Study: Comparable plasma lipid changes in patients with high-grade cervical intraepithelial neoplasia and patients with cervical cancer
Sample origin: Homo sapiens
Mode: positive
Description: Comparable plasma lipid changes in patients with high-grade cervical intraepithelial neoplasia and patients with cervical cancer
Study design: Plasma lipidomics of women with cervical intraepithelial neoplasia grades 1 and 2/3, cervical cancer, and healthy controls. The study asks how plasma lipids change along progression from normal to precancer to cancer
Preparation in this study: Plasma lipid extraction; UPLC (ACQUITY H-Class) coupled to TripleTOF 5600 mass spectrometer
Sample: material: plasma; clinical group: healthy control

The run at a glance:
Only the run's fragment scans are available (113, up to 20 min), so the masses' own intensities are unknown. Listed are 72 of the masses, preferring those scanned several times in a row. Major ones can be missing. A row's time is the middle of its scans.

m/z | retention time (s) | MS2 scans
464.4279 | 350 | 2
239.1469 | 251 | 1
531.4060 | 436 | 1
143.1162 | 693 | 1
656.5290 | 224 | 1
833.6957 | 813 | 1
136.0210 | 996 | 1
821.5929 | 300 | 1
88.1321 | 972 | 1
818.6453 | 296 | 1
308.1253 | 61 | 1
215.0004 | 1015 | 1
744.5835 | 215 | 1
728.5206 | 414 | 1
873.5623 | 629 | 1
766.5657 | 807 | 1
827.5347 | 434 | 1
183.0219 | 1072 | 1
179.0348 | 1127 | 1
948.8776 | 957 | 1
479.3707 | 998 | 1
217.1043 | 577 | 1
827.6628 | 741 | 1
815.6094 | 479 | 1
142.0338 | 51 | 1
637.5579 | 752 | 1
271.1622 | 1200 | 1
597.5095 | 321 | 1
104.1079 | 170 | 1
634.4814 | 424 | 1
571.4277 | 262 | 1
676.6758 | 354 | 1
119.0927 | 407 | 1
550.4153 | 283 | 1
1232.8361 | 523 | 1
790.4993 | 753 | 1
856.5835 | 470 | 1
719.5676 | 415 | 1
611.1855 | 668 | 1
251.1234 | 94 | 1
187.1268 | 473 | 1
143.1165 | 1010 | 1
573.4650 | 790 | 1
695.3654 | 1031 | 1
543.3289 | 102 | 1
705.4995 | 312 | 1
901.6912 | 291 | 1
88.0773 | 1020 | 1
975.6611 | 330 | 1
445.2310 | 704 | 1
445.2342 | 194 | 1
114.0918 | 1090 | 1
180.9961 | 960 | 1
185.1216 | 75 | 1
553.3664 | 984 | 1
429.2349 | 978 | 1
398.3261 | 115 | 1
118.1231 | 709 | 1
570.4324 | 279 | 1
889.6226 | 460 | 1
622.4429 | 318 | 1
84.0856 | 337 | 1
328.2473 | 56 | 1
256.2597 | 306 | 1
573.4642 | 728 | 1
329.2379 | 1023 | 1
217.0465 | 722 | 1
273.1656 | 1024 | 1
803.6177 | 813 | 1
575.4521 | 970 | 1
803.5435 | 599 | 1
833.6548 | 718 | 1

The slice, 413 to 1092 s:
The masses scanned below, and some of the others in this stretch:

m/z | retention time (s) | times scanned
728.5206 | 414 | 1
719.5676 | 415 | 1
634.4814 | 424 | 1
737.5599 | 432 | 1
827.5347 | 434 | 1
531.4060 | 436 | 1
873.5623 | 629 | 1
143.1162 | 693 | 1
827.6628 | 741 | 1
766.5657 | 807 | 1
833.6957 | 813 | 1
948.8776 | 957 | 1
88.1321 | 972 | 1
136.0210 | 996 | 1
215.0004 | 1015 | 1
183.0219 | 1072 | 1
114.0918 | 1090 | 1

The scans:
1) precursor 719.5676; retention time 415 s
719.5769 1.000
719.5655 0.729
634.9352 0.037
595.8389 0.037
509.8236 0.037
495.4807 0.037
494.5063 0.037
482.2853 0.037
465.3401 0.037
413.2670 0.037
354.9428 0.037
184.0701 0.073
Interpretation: Best ion formula, uncertain: C39H80N2O7P+. A better scan would help confirm this.

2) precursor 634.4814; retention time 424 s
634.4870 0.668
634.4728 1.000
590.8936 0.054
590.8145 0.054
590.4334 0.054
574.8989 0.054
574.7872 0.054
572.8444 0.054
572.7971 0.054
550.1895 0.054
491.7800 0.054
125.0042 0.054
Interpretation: Best ion formula, uncertain: C34H69NO7P+.

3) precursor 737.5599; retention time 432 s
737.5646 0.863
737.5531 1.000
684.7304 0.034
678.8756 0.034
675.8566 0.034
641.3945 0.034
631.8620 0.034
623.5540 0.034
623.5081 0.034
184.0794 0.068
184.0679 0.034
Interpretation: Best ion formula, uncertain: C42H78N2O6P+.

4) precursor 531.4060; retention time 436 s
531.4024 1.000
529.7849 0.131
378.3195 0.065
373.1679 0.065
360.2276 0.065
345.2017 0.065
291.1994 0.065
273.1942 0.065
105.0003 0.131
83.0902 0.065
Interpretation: Best ion formula, uncertain: C30H59O5S+. A better scan would help confirm this.

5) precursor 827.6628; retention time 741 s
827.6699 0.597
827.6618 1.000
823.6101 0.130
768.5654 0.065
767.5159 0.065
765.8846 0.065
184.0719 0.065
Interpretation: Best ion formula, uncertain: C47H92N2O7P+.

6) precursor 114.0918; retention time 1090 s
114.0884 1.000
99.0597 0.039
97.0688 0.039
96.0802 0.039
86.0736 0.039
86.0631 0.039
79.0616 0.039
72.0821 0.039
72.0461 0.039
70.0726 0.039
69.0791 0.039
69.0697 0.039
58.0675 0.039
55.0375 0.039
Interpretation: Best ion formula, uncertain: C6H12NO+. A better scan would help confirm this.

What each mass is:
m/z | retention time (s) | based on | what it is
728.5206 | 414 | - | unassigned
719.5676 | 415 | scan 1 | tentatively C39H80N2O7P+
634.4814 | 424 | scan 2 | tentatively C34H69NO7P+
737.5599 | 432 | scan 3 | tentatively C42H78N2O6P+
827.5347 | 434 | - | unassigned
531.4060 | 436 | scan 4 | tentatively C30H59O5S+
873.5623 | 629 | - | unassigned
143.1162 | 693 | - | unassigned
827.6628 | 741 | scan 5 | tentatively C47H92N2O7P+
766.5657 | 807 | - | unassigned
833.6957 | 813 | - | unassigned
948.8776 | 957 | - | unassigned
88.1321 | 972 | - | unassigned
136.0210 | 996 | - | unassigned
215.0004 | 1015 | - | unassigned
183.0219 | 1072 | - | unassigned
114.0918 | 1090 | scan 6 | tentatively C6H12NO+